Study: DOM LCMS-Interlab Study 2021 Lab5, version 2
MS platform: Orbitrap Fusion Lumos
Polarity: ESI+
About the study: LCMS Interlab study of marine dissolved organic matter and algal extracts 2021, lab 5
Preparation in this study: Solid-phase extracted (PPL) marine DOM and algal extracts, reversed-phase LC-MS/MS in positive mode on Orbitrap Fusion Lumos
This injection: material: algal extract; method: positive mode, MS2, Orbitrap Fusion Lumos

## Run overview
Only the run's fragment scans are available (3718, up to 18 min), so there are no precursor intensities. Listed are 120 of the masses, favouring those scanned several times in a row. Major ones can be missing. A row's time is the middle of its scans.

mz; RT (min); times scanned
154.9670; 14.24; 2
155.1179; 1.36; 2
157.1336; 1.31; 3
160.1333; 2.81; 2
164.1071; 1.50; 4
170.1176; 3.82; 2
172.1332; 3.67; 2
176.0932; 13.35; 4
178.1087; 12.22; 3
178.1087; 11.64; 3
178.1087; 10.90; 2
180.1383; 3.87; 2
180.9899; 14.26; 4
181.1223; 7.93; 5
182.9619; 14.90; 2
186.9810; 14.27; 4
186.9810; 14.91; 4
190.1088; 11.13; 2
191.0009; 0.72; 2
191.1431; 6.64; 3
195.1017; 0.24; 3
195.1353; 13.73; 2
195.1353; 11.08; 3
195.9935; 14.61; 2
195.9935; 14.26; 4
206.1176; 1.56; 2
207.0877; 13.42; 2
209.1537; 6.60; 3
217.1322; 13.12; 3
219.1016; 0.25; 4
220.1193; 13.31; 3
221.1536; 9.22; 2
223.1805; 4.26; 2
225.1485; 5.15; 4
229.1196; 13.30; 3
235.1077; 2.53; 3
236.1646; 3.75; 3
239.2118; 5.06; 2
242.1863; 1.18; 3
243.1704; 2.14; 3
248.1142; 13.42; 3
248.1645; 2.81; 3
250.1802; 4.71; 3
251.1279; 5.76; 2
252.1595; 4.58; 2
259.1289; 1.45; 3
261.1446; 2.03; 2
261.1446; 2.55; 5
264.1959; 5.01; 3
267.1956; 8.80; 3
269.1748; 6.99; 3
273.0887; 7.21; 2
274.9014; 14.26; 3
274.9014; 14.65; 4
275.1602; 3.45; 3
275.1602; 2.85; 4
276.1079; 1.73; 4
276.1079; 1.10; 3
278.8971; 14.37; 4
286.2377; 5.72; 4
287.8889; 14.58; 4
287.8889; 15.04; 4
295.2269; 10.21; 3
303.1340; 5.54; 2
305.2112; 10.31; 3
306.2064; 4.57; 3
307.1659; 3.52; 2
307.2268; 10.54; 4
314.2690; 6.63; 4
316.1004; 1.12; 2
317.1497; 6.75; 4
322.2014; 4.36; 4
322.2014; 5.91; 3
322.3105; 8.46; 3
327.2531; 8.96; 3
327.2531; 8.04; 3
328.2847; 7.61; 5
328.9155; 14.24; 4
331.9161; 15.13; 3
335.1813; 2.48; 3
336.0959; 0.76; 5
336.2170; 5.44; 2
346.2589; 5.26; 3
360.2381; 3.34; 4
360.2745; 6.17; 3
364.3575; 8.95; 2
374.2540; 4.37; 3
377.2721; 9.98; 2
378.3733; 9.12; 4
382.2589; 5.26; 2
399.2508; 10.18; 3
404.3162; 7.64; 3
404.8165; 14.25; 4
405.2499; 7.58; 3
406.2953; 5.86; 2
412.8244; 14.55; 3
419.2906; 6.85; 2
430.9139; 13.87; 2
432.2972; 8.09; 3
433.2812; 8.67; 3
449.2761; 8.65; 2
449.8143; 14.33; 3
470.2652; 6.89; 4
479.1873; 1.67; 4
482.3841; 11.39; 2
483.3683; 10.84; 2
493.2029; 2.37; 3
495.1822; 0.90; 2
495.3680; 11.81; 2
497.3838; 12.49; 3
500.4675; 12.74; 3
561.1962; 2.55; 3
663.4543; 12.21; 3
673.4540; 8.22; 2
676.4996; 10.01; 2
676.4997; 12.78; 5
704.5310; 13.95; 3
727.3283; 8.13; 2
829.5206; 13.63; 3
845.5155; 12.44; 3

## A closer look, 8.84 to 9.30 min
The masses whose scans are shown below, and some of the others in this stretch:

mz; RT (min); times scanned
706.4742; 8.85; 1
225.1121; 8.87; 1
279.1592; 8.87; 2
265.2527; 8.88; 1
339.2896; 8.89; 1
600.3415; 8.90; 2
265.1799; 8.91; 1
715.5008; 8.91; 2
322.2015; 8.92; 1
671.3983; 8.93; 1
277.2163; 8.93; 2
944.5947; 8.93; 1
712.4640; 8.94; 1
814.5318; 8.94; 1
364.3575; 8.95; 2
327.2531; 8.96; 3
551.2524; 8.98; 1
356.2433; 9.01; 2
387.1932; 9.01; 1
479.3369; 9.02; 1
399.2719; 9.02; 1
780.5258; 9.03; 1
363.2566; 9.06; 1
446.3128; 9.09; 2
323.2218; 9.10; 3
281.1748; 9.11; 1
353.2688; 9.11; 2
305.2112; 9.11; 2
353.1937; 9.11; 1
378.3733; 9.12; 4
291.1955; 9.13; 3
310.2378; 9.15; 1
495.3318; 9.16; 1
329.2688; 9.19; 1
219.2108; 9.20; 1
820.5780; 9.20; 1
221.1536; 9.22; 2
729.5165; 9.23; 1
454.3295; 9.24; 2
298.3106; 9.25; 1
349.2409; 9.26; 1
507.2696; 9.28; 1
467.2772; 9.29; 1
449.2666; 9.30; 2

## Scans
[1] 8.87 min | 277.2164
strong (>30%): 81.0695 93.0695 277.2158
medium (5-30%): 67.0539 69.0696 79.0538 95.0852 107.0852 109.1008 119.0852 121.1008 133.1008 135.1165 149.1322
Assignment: Composition C18H29O2+; not identified further. (p = 1.00).
Peak formulas, by exact mass: 67.0539: C5H7+; 69.0696: C5H9+; 79.0538: C6H7+; 81.0695: C6H9+; 93.0695: C7H9+; 95.0852: C7H11+; 107.0852: C8H11+; 109.1008: C8H13+; 119.0852: C9H11+; 121.1008: C9H13+; 133.1008: C10H13+; 135.1165: C10H15+; 149.1322: C11H17+; 277.2158: C18H29O2+ precursor

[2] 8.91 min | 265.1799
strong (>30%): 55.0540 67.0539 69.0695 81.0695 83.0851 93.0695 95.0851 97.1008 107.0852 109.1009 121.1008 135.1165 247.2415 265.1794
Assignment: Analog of FA 18:3;O; mass difference -30.0470, -C2H6. (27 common, 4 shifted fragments) So [M+H]+ of C16H24O3. The link is tentative.
Peak formulas, by exact mass: 55.0540: C4H7+; 67.0539: C5H7+; 69.0695: C5H9+; 81.0695: C6H9+; 83.0851: C6H11+; 93.0695: C7H9+; 95.0851: C7H11+; 97.1008: C7H13+; 107.0852: C8H11+; 109.1009: C8H13+; 121.1008: C9H13+; 135.1165: C10H15+; 265.1794: C16H25O3+ precursor

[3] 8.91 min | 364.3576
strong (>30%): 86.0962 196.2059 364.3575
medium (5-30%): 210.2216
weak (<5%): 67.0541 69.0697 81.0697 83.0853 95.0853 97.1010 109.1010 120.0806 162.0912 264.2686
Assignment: Ion formula probably C24H46NO+. (p = 0.84).
Peak formulas, by exact mass: 69.0697: C5H9+; 81.0697: C6H9+; 83.0853: C6H11+; 86.0962: C5H12N+; 95.0853: C7H11+; 97.1010: C7H13+; 109.1010: C8H13+; 120.0806: C8H10N+; 196.2059: C13H26N+; 210.2216: C14H28N+; 264.2686: C18H34N+; 364.3575: C24H46NO+ precursor

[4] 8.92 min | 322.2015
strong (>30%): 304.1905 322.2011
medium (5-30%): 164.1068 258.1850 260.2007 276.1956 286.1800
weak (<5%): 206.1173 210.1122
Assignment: Likely formula C18H27NO4 ([M+H]+, ion C18H28NO4+). (p = 0.99).
Peak formulas, by exact mass: 164.1068: C10H14NO+; 258.1850: C17H24NO+ loss of CH2O2 + H2O; 260.2007: C17H26NO+ loss of CH2O3; 276.1956: C17H26NO2+ loss of CH2O2; 286.1800: C18H24NO2+ loss of 2 H2O; 304.1905: C18H26NO3+ loss of H2O; 322.2011: C18H28NO4+ precursor

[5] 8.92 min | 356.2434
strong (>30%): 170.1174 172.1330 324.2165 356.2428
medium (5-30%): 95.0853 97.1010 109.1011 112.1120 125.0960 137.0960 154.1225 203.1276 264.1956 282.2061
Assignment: Composition C19H34NO5+; not identified further. (p = 0.96).
Peak formulas, by exact mass: 95.0853: C7H11+; 97.1010: C7H13+; 109.1011: C8H13+; 112.1120: C7H14N+; 125.0960: C8H13O+; 137.0960: C9H13O+; 154.1225: C9H16NO+; 170.1174: C9H16NO2+; 172.1330: C9H18NO2+; 203.1276: C10H19O4+; 264.1956: C16H26NO2+ loss of C3H8O3; 282.2061: C16H28NO3+ loss of C3H6O2; 324.2165: C18H30NO4+ loss of CH4O; 356.2428: C19H34NO5+ precursor

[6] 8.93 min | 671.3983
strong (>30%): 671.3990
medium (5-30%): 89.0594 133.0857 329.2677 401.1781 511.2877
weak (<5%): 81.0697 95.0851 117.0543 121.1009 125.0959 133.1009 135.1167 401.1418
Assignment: Small ions: 135.1167 C10H15+, 133.1009 C10H13+, 133.0857 C6H13O3+, 125.0959 C8H13O+, 121.1009 C9H13+, 117.0543 C5H9O3+, 95.0851 C7H11+, 89.0594 C4H9O2+, 81.0697 C6H9+. Formula: undetermined. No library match.

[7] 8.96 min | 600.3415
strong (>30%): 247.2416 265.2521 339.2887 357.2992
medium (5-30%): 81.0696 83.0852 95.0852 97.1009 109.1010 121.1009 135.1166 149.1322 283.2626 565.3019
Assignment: A weak lead: SQMG 18:1, C27H50O11S, [M+NH4]+. (p = 0.57).
Peak formulas, by exact mass: 81.0696: C6H9+; 83.0852: C6H11+; 95.0852: C7H11+; 97.1009: C7H13+; 109.1010: C8H13+; 121.1009: C9H13+; 135.1166: C10H15+; 149.1322: C11H17+; 247.2416: C18H31+; 265.2521: C18H33O+; 283.2626: C18H35O2+; 339.2887: C21H39O3+; 357.2992: C21H41O4+; 565.3019: C27H49O10S+ loss of H2O + NH3

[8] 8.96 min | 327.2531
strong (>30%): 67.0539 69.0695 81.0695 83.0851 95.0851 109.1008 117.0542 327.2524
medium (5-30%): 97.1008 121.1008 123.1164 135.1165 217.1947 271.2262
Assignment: Composition C19H35O4+; not identified further. (p = 1.00).
Peak formulas, by exact mass: 67.0539: C5H7+; 69.0695: C5H9+; 81.0695: C6H9+; 83.0851: C6H11+; 95.0851: C7H11+; 97.1008: C7H13+; 109.1008: C8H13+; 117.0542: C5H9O3+; 121.1008: C9H13+; 123.1164: C9H15+; 135.1165: C10H15+; 217.1947: C16H25+; 271.2262: C16H31O3+ loss of C3H4O; 327.2524: C19H35O4+ precursor

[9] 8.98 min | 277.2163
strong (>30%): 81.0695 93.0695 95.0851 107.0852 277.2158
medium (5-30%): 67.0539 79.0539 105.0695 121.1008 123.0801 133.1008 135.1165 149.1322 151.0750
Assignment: Composition C18H29O2+; not identified further. (p = 1.00).
Peak formulas, by exact mass: 67.0539: C5H7+; 79.0539: C6H7+; 81.0695: C6H9+; 93.0695: C7H9+; 95.0851: C7H11+; 105.0695: C8H9+; 107.0852: C8H11+; 121.1008: C9H13+; 123.0801: C8H11O+; 133.1008: C10H13+; 135.1165: C10H15+; 149.1322: C11H17+; 151.0750: C9H11O2+; 277.2158: C18H29O2+ precursor

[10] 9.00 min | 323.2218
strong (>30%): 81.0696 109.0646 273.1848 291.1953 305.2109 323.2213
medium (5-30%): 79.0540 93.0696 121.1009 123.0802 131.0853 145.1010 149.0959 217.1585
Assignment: Composition C19H31O4+; not identified further. (p = 1.00).
Peak formulas, by exact mass: 79.0540: C6H7+; 81.0696: C6H9+; 93.0696: C7H9+; 109.0646: C7H9O+; 121.1009: C9H13+; 123.0802: C8H11O+; 131.0853: C10H11+; 145.1010: C11H13+; 149.0959: C10H13O+; 217.1585: C15H21O+; 273.1848: C18H25O2+; 291.1953: C18H27O3+ loss of CH4O; 305.2109: C19H29O3+ loss of H2O; 323.2213: C19H31O4+ precursor

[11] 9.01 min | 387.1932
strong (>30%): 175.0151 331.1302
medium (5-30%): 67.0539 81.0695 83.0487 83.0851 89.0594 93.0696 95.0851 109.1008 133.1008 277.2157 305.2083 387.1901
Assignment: Precursor loses C4H8 to 331.1302. Small ions: 133.1008 C10H13+, 109.1008 C8H13+, 95.0851 C7H11+, 93.0696 C7H9+, 89.0594 C4H9O2+, 83.0851 C6H11+, 83.0487 C5H7O+, 81.0695 C6H9+, 67.0539 C5H7+. Ranked ion formulas (unconfirmed): C19H32O6P+, score 0.34. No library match.

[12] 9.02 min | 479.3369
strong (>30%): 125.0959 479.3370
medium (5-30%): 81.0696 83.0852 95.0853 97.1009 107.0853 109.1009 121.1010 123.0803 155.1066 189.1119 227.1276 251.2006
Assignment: Composition C28H47O6+; not identified further. (p = 0.96).
Peak formulas, by exact mass: 81.0696: C6H9+; 83.0852: C6H11+; 95.0853: C7H11+; 97.1009: C7H13+; 107.0853: C8H11+; 109.1009: C8H13+; 121.1010: C9H13+; 123.0803: C8H11O+; 125.0959: C8H13O+; 155.1066: C9H15O2+; 189.1119: C9H17O4+; 227.1276: C12H19O4+; 251.2006: C16H27O2+; 479.3370: C28H47O6+ precursor

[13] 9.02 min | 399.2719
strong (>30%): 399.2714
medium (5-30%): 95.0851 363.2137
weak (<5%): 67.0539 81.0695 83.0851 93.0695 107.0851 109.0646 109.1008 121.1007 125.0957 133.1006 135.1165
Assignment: Small ions: 135.1165 C10H15+, 133.1006 C10H13+, 125.0957 C8H13O+, 121.1007 C9H13+, 109.1008 C8H13+, 109.0646 C7H9O+, 107.0851 C8H11+, 95.0851 C7H11+, 93.0695 C7H9+, 83.0851 C6H11+, 81.0695 C6H9+, 67.0539 C5H7+. Formula: undetermined. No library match.

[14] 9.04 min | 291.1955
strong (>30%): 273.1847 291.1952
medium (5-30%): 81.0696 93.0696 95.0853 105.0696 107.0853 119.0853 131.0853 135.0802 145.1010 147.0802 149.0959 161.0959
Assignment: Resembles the [M+H-2H2O]+ spectrum of FA 18:2;O3 (m/z 293.2111); the precursor differs by -H2. (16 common, 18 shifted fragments) That gives C18H27O3+. Treat the relationship as a lead only.
Peak formulas, by exact mass: 81.0696: C6H9+; 93.0696: C7H9+; 95.0853: C7H11+; 105.0696: C8H9+; 107.0853: C8H11+; 119.0853: C9H11+; 131.0853: C10H11+; 135.0802: C9H11O+; 145.1010: C11H13+; 147.0802: C10H11O+; 149.0959: C10H13O+; 161.0959: C11H13O+; 273.1847: C18H25O2+ loss of H2O; 291.1952: C18H27O3+ precursor

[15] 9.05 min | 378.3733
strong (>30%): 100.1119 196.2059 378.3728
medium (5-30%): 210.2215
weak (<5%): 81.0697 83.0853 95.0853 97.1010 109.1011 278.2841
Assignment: Composition C25H48NO+; not identified further. (p = 0.96).
Peak formulas, by exact mass: 100.1119: C6H14N+; 196.2059: C13H26N+; 210.2215: C14H28N+; 278.2841: C19H36N+; 378.3728: C25H48NO+ precursor

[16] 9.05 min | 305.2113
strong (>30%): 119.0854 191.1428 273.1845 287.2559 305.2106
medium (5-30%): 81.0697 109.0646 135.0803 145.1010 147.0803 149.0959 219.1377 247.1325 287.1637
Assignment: Composition C19H29O3+; not identified further. (p = 1.00).
Peak formulas, by exact mass: 81.0697: C6H9+; 109.0646: C7H9O+; 119.0854: C9H11+; 135.0803: C9H11O+; 145.1010: C11H13+; 147.0803: C10H11O+; 149.0959: C10H13O+; 191.1428: C13H19O+; 219.1377: C14H19O2+ loss of C5H10O; 247.1325: C15H19O3+ loss of C4H10; 273.1845: C18H25O2+ loss of CH4O; 305.2106: C19H29O3+ precursor

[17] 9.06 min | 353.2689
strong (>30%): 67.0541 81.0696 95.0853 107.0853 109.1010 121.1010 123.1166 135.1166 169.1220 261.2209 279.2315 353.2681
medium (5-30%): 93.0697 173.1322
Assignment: Lipid MG 18:3 (C21H36O4, [M+H]+); chains and positions are not fixed. (p = 0.90).
Peak formulas, by exact mass: 67.0541: C5H7+; 81.0696: C6H9+; 93.0697: C7H9+; 95.0853: C7H11+; 107.0853: C8H11+; 109.1010: C8H13+; 121.1010: C9H13+; 123.1166: C9H15+; 135.1166: C10H15+; 169.1220: C10H17O2+; 173.1322: C13H17+; 261.2209: C18H29O+ loss of C3H8O3; 279.2315: C18H31O2+ loss of C3H6O2; 353.2681: C21H37O4+ precursor

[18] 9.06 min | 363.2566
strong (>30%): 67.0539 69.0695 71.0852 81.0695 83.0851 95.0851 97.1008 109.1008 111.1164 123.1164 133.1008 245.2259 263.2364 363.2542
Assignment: Ranked ion formulas (unconfirmed): C19H39O4S+, score 0.71. The first would be C19H38O4S as [M+H]+. Assuming C19H39O4S+: fragments: 263.2364 C18H31O+, 245.2259 C18H29+, 133.1008 C10H13+, 123.1164 C9H15+, 111.1164 C8H15+, 109.1008 C8H13+, 97.1008 C7H13+, 95.0851 C7H11+, 83.0851 C6H11+, 81.0695 C6H9+, 71.0852 C5H11+, 69.0695 C5H9+, 67.0539 C5H7+. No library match.

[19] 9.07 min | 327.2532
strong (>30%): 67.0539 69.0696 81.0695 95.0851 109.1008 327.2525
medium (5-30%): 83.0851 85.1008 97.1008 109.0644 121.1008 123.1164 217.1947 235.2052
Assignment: Composition C19H35O4+; not identified further. (p = 1.00).
Peak formulas, by exact mass: 67.0539: C5H7+; 69.0696: C5H9+; 81.0695: C6H9+; 83.0851: C6H11+; 85.1008: C6H13+; 95.0851: C7H11+; 97.1008: C7H13+; 109.0644: C7H9O+; 109.1008: C8H13+; 121.1008: C9H13+; 123.1164: C9H15+; 217.1947: C16H25+; 235.2052: C16H27O+ loss of C3H8O3; 327.2525: C19H35O4+ precursor

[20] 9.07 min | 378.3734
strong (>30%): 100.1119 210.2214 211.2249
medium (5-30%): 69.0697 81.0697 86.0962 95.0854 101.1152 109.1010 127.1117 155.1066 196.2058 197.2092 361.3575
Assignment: Ion formula probably C25H48NO+. (p = 0.79).
Peak formulas, by exact mass: 69.0697: C5H9+; 81.0697: C6H9+; 86.0962: C5H12N+; 95.0854: C7H11+; 100.1119: C6H14N+; 109.1010: C8H13+; 127.1117: C8H15O+; 196.2058: C13H26N+; 210.2214: C14H28N+

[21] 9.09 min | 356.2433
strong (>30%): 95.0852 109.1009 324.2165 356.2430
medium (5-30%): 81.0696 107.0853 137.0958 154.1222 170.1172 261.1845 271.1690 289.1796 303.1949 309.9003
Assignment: Composition C19H34NO5+; not identified further. (p = 0.96).
Peak formulas, by exact mass: 81.0696: C6H9+; 95.0852: C7H11+; 107.0853: C8H11+; 109.1009: C8H13+; 137.0958: C9H13O+; 154.1222: C9H16NO+; 170.1172: C9H16NO2+; 261.1845: C17H25O2+; 271.1690: C18H23O2+; 289.1796: C18H25O3+; 303.1949: C19H27O3+ loss of 2 H2O + NH3; 324.2165: C18H30NO4+ loss of CH4O; 356.2430: C19H34NO5+ precursor

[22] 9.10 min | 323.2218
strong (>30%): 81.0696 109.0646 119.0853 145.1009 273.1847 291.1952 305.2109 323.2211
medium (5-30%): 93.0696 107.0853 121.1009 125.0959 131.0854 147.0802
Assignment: Composition C19H31O4+; not identified further. (p = 1.00).
Peak formulas, by exact mass: 81.0696: C6H9+; 93.0696: C7H9+; 107.0853: C8H11+; 109.0646: C7H9O+; 119.0853: C9H11+; 121.1009: C9H13+; 125.0959: C8H13O+; 131.0854: C10H11+; 145.1009: C11H13+; 147.0802: C10H11O+; 273.1847: C18H25O2+; 291.1952: C18H27O3+ loss of CH4O; 305.2109: C19H29O3+ loss of H2O; 323.2211: C19H31O4+ precursor

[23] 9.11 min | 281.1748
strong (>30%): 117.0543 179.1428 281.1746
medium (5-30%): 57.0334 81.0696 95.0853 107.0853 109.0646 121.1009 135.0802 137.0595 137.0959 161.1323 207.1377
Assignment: Composition C16H25O4+; not identified further. (p = 0.98).
Peak formulas, by exact mass: 57.0334: C3H5O+; 81.0696: C6H9+; 95.0853: C7H11+; 107.0853: C8H11+; 109.0646: C7H9O+; 117.0543: C5H9O3+; 121.1009: C9H13+; 135.0802: C9H11O+; 137.0595: C8H9O2+; 137.0959: C9H13O+; 161.1323: C12H17+; 179.1428: C12H19O+; 207.1377: C13H19O2+ loss of C3H6O2; 281.1746: C16H25O4+ precursor

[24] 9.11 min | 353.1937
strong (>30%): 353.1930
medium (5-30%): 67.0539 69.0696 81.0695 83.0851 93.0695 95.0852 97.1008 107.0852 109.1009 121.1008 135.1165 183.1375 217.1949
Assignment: Ion formula probably C17H30NaO6+. This ion alone may not settle the call. (p = 0.80).
Peak formulas, by exact mass: 67.0539: C5H7+; 69.0696: C5H9+; 81.0695: C6H9+; 83.0851: C6H11+; 93.0695: C7H9+; 95.0852: C7H11+; 97.1008: C7H13+; 107.0852: C8H11+; 109.1009: C8H13+; 121.1008: C9H13+; 135.1165: C10H15+; 183.1375: C11H19O2+; 217.1949: C16H25+; 353.1930: C17H30NaO6+ precursor

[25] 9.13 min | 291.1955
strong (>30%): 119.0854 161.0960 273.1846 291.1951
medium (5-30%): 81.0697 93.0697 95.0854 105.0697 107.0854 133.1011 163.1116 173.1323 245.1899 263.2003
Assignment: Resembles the [M+H]+ spectrum of 8-[3-oxo-2-[(E)-pent-2-enyl]cyclopenten-1-yl]octanoic acid (CCC=CCC1=C(CCCCCCCC(=O)O)CCC1=O, m/z 293.2111); the precursor differs by -H2. 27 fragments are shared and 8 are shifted. Ion C18H27O3+, neutral C18H26O3. Probably two fewer hydrogens (one more ring or double bond); the site is not known. The link is tentative.
Peak formulas, by exact mass: 81.0697: C6H9+; 93.0697: C7H9+; 95.0854: C7H11+; 105.0697: C8H9+; 107.0854: C8H11+; 119.0854: C9H11+; 133.1011: C10H13+; 161.0960: C11H13O+; 163.1116: C11H15O+; 173.1323: C13H17+; 245.1899: C17H25O+ loss of CH2O2; 273.1846: C18H25O2+ loss of H2O; 291.1951: C18H27O3+ precursor

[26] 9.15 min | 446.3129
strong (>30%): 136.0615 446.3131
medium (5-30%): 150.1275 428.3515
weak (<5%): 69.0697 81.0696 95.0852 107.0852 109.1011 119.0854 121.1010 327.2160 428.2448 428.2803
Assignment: Small ions: 150.1275 C10H16N+, 136.0615 C5H6N5+. Ranked ion formulas (unconfirmed): C24H40N5O3+, score 0.28. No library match.

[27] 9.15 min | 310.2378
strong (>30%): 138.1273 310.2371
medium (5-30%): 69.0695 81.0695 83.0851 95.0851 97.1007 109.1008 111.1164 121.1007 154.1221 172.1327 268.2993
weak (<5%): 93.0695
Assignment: Composition C18H32NO3+; not identified further. (p = 0.99).
Peak formulas, by exact mass: 69.0695: C5H9+; 81.0695: C6H9+; 83.0851: C6H11+; 93.0695: C7H9+; 95.0851: C7H11+; 97.1007: C7H13+; 109.1008: C8H13+; 111.1164: C8H15+; 121.1007: C9H13+; 138.1273: C9H16N+; 154.1221: C9H16NO+; 172.1327: C9H18NO2+; 310.2371: C18H32NO3+ precursor

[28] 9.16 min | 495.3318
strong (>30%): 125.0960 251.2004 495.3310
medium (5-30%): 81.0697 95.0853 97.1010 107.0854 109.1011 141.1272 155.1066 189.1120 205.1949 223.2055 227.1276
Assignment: Ion formula probably C28H47O7+. (p = 0.84).
Peak formulas, by exact mass: 81.0697: C6H9+; 95.0853: C7H11+; 97.1010: C7H13+; 107.0854: C8H11+; 109.1011: C8H13+; 125.0960: C8H13O+; 141.1272: C9H17O+; 155.1066: C9H15O2+; 189.1120: C9H17O4+; 205.1949: C15H25+; 223.2055: C15H27O+; 227.1276: C12H19O4+; 251.2004: C16H27O2+; 495.3310: C28H47O7+ precursor

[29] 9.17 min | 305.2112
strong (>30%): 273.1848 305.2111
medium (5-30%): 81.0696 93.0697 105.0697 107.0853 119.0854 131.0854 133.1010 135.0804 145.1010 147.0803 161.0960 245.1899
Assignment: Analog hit: Butaprost | CCCC1(C(O)CC=CC2C(O)CC(=O)C2CCCCCCC(=O)OC)CCC1 | [M+H-2H2O]+ | delta -68.0626 | -C5H8. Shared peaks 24, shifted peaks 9. That gives C19H29O3+. Treat the relationship as a lead only.
Peak formulas, by exact mass: 81.0696: C6H9+; 93.0697: C7H9+; 105.0697: C8H9+; 107.0853: C8H11+; 119.0854: C9H11+; 131.0854: C10H11+; 133.1010: C10H13+; 145.1010: C11H13+; 161.0960: C11H13O+; 245.1899: C17H25O+ loss of C2H4O2; 273.1848: C18H25O2+ loss of CH4O; 305.2111: C19H29O3+ precursor

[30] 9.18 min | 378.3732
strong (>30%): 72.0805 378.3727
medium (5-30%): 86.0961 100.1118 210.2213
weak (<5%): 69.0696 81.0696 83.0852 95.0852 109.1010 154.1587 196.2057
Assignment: Ion formula probably C25H48NO+. (p = 0.69).
Peak formulas, by exact mass: 69.0696: C5H9+; 72.0805: C4H10N+; 86.0961: C5H12N+; 100.1118: C6H14N+; 154.1587: C10H20N+; 196.2057: C13H26N+; 210.2213: C14H28N+; 378.3727: C25H48NO+ precursor

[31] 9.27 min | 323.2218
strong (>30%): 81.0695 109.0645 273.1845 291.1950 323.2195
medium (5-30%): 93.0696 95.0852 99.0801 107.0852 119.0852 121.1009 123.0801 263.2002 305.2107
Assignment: Composition C19H31O4+; not identified further. (p = 1.00).
Peak formulas, by exact mass: 81.0695: C6H9+; 93.0696: C7H9+; 95.0852: C7H11+; 99.0801: C6H11O+; 107.0852: C8H11+; 109.0645: C7H9O+; 119.0852: C9H11+; 121.1009: C9H13+; 123.0801: C8H11O+; 263.2002: C17H27O2+ loss of C2H4O2; 273.1845: C18H25O2+; 291.1950: C18H27O3+ loss of CH4O; 305.2107: C19H29O3+ loss of H2O; 323.2195: C19H31O4+ precursor

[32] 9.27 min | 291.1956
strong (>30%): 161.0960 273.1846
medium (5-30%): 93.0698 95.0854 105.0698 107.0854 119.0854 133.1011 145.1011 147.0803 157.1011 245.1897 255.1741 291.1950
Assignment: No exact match. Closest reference: parthenolide, C=C1C(=O)OC2C1CCC(C)=CCCC1(C)OC21 ([M+H]+ 249.1485), shifted by +42.0470 (+C3H6). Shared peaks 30, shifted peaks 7. Likely C18H26O3, observed as [M+H]+. The formula is firmer than the structure.
Peak formulas, by exact mass: 93.0698: C7H9+; 95.0854: C7H11+; 105.0698: C8H9+; 107.0854: C8H11+; 119.0854: C9H11+; 133.1011: C10H13+; 145.1011: C11H13+; 147.0803: C10H11O+; 157.1011: C12H13+; 161.0960: C11H13O+; 245.1897: C17H25O+ loss of CH2O2; 255.1741: C18H23O+ loss of 2 H2O; 273.1846: C18H25O2+ loss of H2O; 291.1950: C18H27O3+ precursor

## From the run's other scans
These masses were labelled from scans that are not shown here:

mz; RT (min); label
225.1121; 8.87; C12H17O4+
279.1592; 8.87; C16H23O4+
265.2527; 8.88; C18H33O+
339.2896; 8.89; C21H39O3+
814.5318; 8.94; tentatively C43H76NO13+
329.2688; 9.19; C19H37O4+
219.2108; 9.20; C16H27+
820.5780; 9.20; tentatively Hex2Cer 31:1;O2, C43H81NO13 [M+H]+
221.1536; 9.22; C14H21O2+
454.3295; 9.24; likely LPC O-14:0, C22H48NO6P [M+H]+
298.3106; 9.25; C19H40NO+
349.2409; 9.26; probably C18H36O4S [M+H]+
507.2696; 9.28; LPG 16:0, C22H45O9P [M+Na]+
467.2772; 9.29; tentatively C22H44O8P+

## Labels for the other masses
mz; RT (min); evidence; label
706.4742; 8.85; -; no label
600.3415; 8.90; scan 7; tentatively SQMG 18:1, C27H50O11S [M+NH4]+
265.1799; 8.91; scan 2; probably C16H24O3 [M+H]+
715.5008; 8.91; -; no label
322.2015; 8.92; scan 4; probably C18H27NO4 [M+H]+
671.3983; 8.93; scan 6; no label
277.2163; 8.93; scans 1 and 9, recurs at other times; C18H29O2+ (perhaps background, or a peak's tail)
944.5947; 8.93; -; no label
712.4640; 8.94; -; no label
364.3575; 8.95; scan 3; tentatively C24H46NO+
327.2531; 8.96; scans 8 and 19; C19H35O4+
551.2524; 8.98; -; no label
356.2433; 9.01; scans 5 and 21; C19H34NO5+
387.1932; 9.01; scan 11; no label
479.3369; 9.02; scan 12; C28H47O6+
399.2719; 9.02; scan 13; no label
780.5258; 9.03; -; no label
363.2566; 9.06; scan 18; no label
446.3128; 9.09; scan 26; no label
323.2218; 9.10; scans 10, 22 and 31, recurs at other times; C19H31O4+ (perhaps background, or a peak's tail)
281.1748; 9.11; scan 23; C16H25O4+
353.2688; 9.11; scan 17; MG 18:3, C21H36O4 [M+H]+
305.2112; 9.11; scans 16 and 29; C19H29O3+
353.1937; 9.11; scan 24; tentatively C17H30NaO6+
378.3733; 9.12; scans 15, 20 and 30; C25H48NO+
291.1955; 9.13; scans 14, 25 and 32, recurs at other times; probably C18H26O3 [M+H]+ (perhaps background, or a peak's tail)
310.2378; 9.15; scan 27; C18H32NO3+
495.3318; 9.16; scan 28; tentatively C28H47O7+
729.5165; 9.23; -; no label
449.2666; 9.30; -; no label